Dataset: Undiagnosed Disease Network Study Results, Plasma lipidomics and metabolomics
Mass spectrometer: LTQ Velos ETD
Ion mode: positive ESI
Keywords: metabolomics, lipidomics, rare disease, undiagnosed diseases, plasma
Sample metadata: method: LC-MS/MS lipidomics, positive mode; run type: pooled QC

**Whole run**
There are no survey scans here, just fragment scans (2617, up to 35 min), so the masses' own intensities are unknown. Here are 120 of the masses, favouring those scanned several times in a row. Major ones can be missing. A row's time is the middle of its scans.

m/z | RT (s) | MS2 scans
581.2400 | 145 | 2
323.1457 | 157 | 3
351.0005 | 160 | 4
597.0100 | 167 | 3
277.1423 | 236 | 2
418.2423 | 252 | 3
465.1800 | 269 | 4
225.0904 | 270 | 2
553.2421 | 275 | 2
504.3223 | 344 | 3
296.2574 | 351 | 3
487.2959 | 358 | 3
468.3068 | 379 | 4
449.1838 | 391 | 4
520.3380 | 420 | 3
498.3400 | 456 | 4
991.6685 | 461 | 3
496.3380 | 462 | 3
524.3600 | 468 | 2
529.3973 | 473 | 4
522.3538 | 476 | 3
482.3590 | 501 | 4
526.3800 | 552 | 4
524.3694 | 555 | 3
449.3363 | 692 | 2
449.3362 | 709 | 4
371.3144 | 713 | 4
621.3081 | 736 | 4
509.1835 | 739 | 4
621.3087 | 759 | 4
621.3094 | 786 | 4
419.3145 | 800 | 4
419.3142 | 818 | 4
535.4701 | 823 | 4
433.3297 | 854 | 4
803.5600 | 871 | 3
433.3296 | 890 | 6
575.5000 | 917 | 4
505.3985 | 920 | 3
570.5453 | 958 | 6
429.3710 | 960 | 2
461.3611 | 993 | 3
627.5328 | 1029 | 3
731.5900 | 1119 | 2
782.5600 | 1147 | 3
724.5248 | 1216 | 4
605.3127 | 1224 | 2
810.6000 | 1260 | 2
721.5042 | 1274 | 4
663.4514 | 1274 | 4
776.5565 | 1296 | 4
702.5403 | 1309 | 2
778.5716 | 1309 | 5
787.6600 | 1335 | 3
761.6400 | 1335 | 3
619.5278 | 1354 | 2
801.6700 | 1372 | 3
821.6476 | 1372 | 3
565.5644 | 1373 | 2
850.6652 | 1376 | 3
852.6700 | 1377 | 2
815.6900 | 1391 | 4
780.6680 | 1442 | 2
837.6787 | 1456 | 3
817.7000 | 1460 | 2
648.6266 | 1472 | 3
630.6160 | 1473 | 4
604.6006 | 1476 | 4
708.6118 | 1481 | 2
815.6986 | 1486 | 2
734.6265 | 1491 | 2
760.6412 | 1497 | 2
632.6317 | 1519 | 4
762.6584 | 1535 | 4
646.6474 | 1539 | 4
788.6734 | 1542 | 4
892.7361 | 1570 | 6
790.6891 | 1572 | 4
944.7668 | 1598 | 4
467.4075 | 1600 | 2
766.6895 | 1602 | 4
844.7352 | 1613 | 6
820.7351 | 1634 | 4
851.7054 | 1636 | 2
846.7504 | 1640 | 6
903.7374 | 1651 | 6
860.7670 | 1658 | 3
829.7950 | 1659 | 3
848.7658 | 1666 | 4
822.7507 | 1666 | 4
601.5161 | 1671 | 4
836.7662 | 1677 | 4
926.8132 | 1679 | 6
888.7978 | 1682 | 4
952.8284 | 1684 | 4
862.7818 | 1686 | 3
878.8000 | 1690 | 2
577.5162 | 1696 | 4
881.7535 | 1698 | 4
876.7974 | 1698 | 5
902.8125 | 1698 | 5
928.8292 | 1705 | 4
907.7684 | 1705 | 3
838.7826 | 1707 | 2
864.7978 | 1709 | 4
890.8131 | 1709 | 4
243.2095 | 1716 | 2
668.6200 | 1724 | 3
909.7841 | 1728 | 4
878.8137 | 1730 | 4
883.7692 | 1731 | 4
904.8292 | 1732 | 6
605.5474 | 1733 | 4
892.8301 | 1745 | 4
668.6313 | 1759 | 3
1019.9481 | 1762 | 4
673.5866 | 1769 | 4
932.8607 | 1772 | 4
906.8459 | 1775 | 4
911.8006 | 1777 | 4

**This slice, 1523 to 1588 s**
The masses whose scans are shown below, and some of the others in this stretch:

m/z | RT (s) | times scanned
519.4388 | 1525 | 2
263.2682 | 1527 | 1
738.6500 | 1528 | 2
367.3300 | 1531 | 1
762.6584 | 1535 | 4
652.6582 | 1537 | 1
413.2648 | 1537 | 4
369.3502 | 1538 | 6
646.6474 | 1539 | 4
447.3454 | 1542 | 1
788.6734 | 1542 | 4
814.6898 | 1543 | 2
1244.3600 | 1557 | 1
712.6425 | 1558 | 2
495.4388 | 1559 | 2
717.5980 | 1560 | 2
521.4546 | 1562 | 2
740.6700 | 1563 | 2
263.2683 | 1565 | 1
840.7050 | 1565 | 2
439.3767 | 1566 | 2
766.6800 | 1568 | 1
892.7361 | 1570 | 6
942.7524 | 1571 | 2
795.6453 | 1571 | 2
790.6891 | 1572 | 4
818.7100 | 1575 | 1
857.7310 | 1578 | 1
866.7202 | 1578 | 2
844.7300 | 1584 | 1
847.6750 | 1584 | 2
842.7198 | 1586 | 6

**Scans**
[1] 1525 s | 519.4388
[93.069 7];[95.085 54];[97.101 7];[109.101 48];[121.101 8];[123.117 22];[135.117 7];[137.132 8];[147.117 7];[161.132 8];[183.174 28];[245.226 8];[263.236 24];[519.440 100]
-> Composition C33H59O4+; not identified further. Estimated probability 0.94.
Peak formulas, by exact mass: 519.440 C33H59O4+ (precursor); 263.236 C18H31O+; 245.226 C18H29+; 183.174 C12H23O+; 161.132 C12H17+; 147.117 C11H15+; 137.132 C10H17+; 135.117 C10H15+; 123.117 C9H15+; 121.101 C9H13+; 109.101 C8H13+; 97.101 C7H13+; 95.085 C7H11+; 93.069 C7H9+

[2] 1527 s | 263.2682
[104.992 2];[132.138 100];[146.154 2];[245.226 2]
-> Ion formula probably C14H35N2O2+. Estimated probability 0.74.
Peak formulas, by exact mass: 132.138 C7H18NO+

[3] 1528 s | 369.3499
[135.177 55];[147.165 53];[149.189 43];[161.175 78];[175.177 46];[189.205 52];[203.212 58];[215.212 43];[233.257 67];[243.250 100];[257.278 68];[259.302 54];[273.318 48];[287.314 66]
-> Composition C27H45+; not identified further. This scan alone may not settle the call. Much of the strong signal is not assigned to this ion.

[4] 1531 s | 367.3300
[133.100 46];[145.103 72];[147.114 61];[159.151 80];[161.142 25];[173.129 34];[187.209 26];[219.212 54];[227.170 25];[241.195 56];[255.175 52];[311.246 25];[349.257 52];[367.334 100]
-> Small ions: 133.100 C10H13+.

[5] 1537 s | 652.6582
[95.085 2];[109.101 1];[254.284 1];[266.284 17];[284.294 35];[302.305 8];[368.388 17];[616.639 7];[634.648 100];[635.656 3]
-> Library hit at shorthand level: Cer 42:0;O2 | C42H85NO3 | [M+H]+.
Peak formulas, by exact mass: 634.648 C42H84NO2+ (H2O lost); 616.639 C42H82NO+ (2 H2O lost); 368.388 C24H50NO+; 302.305 C18H40NO2+; 284.294 C18H38NO+; 266.284 C18H36N+; 254.284 C17H36N+; 109.101 C8H13+; 95.085 C7H11+

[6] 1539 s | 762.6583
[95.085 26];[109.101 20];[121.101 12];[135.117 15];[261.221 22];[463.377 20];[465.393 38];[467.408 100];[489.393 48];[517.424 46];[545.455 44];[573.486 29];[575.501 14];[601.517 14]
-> triacylglycerol; TG 44:3; C47H84O6; [M+NH4]+.
Peak formulas, by exact mass: 601.517 C39H69O4+; 575.501 C37H67O4+; 573.486 C37H65O4+; 545.455 C35H61O4+; 517.424 C33H57O4+; 489.393 C31H53O4+; 467.408 C29H55O4+; 465.393 C29H53O4+; 463.377 C29H51O4+; 261.221 C18H29O+; 135.117 C10H15+; 121.101 C9H13+; 109.101 C8H13+; 95.085 C7H11+

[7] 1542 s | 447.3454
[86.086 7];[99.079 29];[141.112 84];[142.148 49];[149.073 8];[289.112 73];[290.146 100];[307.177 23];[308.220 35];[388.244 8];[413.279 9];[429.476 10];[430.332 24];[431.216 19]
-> Ion formula probably C28H47O4+. This scan alone may not settle the call. Much of the strong signal is not assigned to this ion.

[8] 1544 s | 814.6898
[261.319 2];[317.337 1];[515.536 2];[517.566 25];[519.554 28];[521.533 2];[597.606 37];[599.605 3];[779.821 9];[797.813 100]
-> Ion formula probably C51H92NO6+. Much of the strong signal is not assigned to this ion.

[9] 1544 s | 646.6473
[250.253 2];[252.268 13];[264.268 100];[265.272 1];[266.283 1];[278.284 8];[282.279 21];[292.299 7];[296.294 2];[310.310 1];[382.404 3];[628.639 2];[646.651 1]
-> ceramide; Cer 18:1;O2/25:0; C43H85NO3; [M+H-H2O]+. Double-bond positions are not determined.
Peak formulas, by exact mass: 646.651 C43H84NO2+ (precursor); 292.299 C20H38N+; 282.279 C18H36NO+; 278.284 C19H36N+; 264.268 C18H34N+; 252.268 C17H34N+

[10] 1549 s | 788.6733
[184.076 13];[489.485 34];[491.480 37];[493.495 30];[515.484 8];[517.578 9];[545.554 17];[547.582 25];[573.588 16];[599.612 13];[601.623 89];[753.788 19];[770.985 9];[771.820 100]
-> Ion formula probably C49H90NO6+.

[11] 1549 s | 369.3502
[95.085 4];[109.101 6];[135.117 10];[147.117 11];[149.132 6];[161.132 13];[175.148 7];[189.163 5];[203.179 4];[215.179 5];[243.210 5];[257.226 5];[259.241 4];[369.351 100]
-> Composition C27H45+; not identified further. Estimated probability 1.00.
Peak formulas, by exact mass: 369.351 C27H45+ (precursor); 259.241 C19H31+; 257.226 C19H29+; 243.210 C18H27+; 215.179 C16H23+; 203.179 C15H23+; 189.163 C14H21+; 175.148 C13H19+; 161.132 C12H17+; 149.132 C11H17+; 147.117 C11H15+; 135.117 C10H15+; 109.101 C8H13+; 95.085 C7H11+

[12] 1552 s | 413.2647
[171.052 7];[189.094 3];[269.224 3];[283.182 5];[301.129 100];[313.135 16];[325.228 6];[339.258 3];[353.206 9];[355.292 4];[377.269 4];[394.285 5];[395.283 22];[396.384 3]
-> Composition C24H38NaO4+; not identified further. Another ion of the same compound would help confirm this.

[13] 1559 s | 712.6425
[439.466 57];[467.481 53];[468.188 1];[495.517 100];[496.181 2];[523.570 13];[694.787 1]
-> Ion formula probably C43H86NO6+.

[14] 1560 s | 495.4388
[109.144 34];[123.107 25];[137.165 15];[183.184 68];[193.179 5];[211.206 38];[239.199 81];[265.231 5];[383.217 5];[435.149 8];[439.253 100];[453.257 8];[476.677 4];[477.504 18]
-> Composition C31H59O4+; not identified further. This scan alone may not settle the call.

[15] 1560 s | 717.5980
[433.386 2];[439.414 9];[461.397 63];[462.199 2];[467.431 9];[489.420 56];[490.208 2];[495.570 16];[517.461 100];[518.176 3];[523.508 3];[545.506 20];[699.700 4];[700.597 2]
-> Ion C43H82NaO6+, likely [M+Na]+ of C43H82O6; structure open. Estimated probability 0.92. Class: Glycerolipids. This scan alone may not settle the call.
Peak formulas, by exact mass: 545.506 C40H65+; 517.461 C34H61O3+; 439.414 C28H55O3+

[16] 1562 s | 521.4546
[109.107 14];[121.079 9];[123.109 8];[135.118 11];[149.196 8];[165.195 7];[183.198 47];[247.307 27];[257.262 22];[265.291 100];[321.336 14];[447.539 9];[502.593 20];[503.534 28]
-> Composition C33H61O4+; not identified further. This scan alone may not settle the call.

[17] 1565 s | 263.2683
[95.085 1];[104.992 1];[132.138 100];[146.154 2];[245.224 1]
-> Ion formula probably C14H35N2O2+. Estimated probability 0.74.
Peak formulas, by exact mass: 132.138 C7H18NO+

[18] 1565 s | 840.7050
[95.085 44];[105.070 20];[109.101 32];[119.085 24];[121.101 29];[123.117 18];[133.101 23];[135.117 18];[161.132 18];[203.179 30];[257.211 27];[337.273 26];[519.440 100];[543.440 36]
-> Lipid: TG 50:6 (C53H90O6, [M+NH4]+).
Peak formulas, by exact mass: 543.440 C35H59O4+; 519.440 C33H59O4+; 337.273 C21H37O3+; 257.211 C15H29O3+; 203.179 C15H23+; 161.132 C12H17+; 135.117 C10H15+; 133.101 C10H13+; 123.117 C9H15+; 121.101 C9H13+; 119.085 C9H11+; 109.101 C8H13+; 105.070 C8H9+; 95.085 C7H11+

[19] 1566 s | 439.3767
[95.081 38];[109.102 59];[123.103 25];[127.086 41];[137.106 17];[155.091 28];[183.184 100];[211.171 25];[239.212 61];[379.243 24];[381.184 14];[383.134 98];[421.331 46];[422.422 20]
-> Ion formula probably C27H51O4+. This scan alone may not settle the call.

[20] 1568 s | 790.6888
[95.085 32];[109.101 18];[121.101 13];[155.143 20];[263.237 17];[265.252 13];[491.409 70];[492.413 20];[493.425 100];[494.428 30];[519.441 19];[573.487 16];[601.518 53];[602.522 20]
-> [M+NH4]+ of TG 46:3, C49H88O6 (rule-based lipid annotation).
Peak formulas, by exact mass: 601.518 C39H69O4+; 573.487 C37H65O4+; 519.441 C33H59O4+; 493.425 C31H57O4+; 491.409 C31H55O4+; 265.252 C18H33O+; 263.237 C18H31O+; 155.143 C10H19O+; 121.101 C9H13+; 109.101 C8H13+; 95.085 C7H11+

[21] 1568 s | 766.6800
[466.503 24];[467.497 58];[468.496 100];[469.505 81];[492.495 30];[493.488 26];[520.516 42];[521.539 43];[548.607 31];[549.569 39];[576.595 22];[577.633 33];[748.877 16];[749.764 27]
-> Ion formula probably C47H90NO6+. The selected precursor is its M+2 isotope peak.

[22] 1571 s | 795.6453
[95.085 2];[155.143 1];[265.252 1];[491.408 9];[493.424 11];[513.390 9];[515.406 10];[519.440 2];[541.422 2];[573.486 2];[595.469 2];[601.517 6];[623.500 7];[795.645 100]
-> Comes out with scan 20, and the two masses fit one molecule, C49H88O6, as [M+NH4]+ there and [M+Na]+ here. So this ion is probably C49H88NaO6+.
Peak formulas, by exact mass: 795.645 C49H88NaO6+ (precursor); 623.500 C39H68NaO4+; 595.469 C37H64NaO4+; 519.440 C33H59O4+; 515.406 C31H56NaO4+; 513.390 C31H54NaO4+; 493.424 C31H57O4+; 491.408 C31H55O4+; 265.252 C18H33O+; 155.143 C10H19O+; 95.085 C7H11+

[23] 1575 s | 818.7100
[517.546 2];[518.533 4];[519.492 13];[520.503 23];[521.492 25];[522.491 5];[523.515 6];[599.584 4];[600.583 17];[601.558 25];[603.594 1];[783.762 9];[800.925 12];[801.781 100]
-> Ion formula probably C51H94NO6+. The selected precursor is its M+2 isotope peak.

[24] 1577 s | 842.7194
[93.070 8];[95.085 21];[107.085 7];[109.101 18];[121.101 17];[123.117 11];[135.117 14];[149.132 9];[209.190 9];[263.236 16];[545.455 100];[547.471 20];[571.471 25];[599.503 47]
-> Level 3: TG 50:5 | C53H92O6 | [M+NH4]+.
Peak formulas, by exact mass: 599.503 C39H67O4+; 571.471 C37H63O4+; 547.471 C35H63O4+; 545.455 C35H61O4+; 263.236 C18H31O+; 209.190 C14H25O+; 149.132 C11H17+; 135.117 C10H15+; 123.117 C9H15+; 121.101 C9H13+; 109.101 C8H13+; 107.085 C8H11+; 95.085 C7H11+; 93.070 C7H9+

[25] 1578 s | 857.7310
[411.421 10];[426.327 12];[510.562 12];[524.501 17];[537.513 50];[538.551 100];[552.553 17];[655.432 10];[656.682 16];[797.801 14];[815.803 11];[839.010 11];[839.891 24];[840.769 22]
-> Ion formula probably C53H97N2O6+. Another ion of the same compound would help confirm this.

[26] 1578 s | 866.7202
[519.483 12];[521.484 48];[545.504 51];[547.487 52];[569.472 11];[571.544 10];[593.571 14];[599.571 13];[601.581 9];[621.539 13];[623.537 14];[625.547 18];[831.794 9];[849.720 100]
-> Ion formula probably C55H96NO6+. Estimated probability 0.82.
Peak formulas, by exact mass: 849.720 C55H95NO5+•; 623.537 C42H71O3+; 571.544 C39H71O2+; 547.487 C39H63O+

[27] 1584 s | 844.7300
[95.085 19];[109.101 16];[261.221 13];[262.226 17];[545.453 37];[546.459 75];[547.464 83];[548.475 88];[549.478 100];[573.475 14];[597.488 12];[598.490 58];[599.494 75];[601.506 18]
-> Ion formula probably C53H96NO6+. The selected precursor is its M+2 isotope peak.

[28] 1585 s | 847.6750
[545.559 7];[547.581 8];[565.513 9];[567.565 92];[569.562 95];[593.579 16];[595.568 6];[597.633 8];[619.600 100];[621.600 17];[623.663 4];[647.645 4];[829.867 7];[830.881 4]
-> Comes out with scan 24, and together they fit one molecule, C53H92O6, as [M+NH4]+ there and [M+Na]+ here. That would make the ion C53H92NaO6+.
Peak formulas, by exact mass: 597.633 C43H81+; 547.581 C38H75O+

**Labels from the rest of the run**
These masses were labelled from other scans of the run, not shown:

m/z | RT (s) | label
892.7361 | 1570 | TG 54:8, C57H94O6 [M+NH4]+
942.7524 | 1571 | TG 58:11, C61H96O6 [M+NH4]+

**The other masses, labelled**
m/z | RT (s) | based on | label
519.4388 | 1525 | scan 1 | C33H59O4+
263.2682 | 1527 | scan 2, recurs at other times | tentatively C14H35N2O2+ (perhaps background, or a peak's tail)
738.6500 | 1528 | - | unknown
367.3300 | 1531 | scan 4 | unknown
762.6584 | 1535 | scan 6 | TG 44:3, C47H84O6 [M+NH4]+
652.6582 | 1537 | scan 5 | putatively Cer 42:0;O2, C42H85NO3 [M+H]+
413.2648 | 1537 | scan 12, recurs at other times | probably C24H38NaO4+ (perhaps background, or a peak's tail)
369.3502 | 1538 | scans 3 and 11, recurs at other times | probably C27H45+ (the spectrum may be mixed) (perhaps background, or a peak's tail)
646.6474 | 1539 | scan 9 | Cer 18:1;O2/25:0, C43H85NO3 [M+H-H2O]+
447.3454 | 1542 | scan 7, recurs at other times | tentatively C28H47O4+ (the spectrum may be mixed) (perhaps background, or a peak's tail)
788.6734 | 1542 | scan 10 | tentatively C49H90NO6+
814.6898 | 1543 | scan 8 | tentatively C51H92NO6+ (the spectrum may be mixed)
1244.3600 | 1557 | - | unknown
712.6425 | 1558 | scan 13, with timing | probably [M+NH4]+ of the molecule that gives 717.5980 (C43H82O6)
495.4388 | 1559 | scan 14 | probably C31H59O4+
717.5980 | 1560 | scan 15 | probably C43H82O6 [M+Na]+
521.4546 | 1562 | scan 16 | probably C33H61O4+
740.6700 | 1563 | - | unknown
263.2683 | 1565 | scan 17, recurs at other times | tentatively C14H35N2O2+ (perhaps background, or a peak's tail)
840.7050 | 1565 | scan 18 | TG 50:6, C53H90O6 [M+NH4]+
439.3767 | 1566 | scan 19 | tentatively C27H51O4+
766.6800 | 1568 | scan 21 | perhaps an isotope peak of C47H90NO6+
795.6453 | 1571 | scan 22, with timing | probably [M+Na]+ of the molecule that gives 790.6891 (TG 46:3)
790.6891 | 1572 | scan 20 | TG 46:3, C49H88O6 [M+NH4]+
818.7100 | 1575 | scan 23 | perhaps an isotope peak of C51H94NO6+
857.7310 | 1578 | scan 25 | tentatively C53H97N2O6+
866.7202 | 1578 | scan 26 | tentatively C55H96NO6+
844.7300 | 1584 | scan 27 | perhaps an isotope peak of C53H96NO6+
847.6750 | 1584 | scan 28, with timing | probably [M+Na]+ of the molecule that gives 842.7198 (TG 50:5)
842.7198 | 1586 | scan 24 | TG 50:5, C53H92O6 [M+NH4]+

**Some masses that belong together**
- At 1560 s, 2 masses probably come from one molecule, C43H82O6: 717.5980 [M+Na]+ and 712.6425 [M+NH4]+.
- At 1572 s, 2 masses probably come from one molecule, TG 46:3 (C49H88O6): 790.6891 [M+NH4]+ and 795.6453 [M+Na]+.
- At 1586 s, 2 masses probably come from one molecule, TG 50:5 (C53H92O6): 842.7198 [M+NH4]+ and 847.6750 [M+Na]+.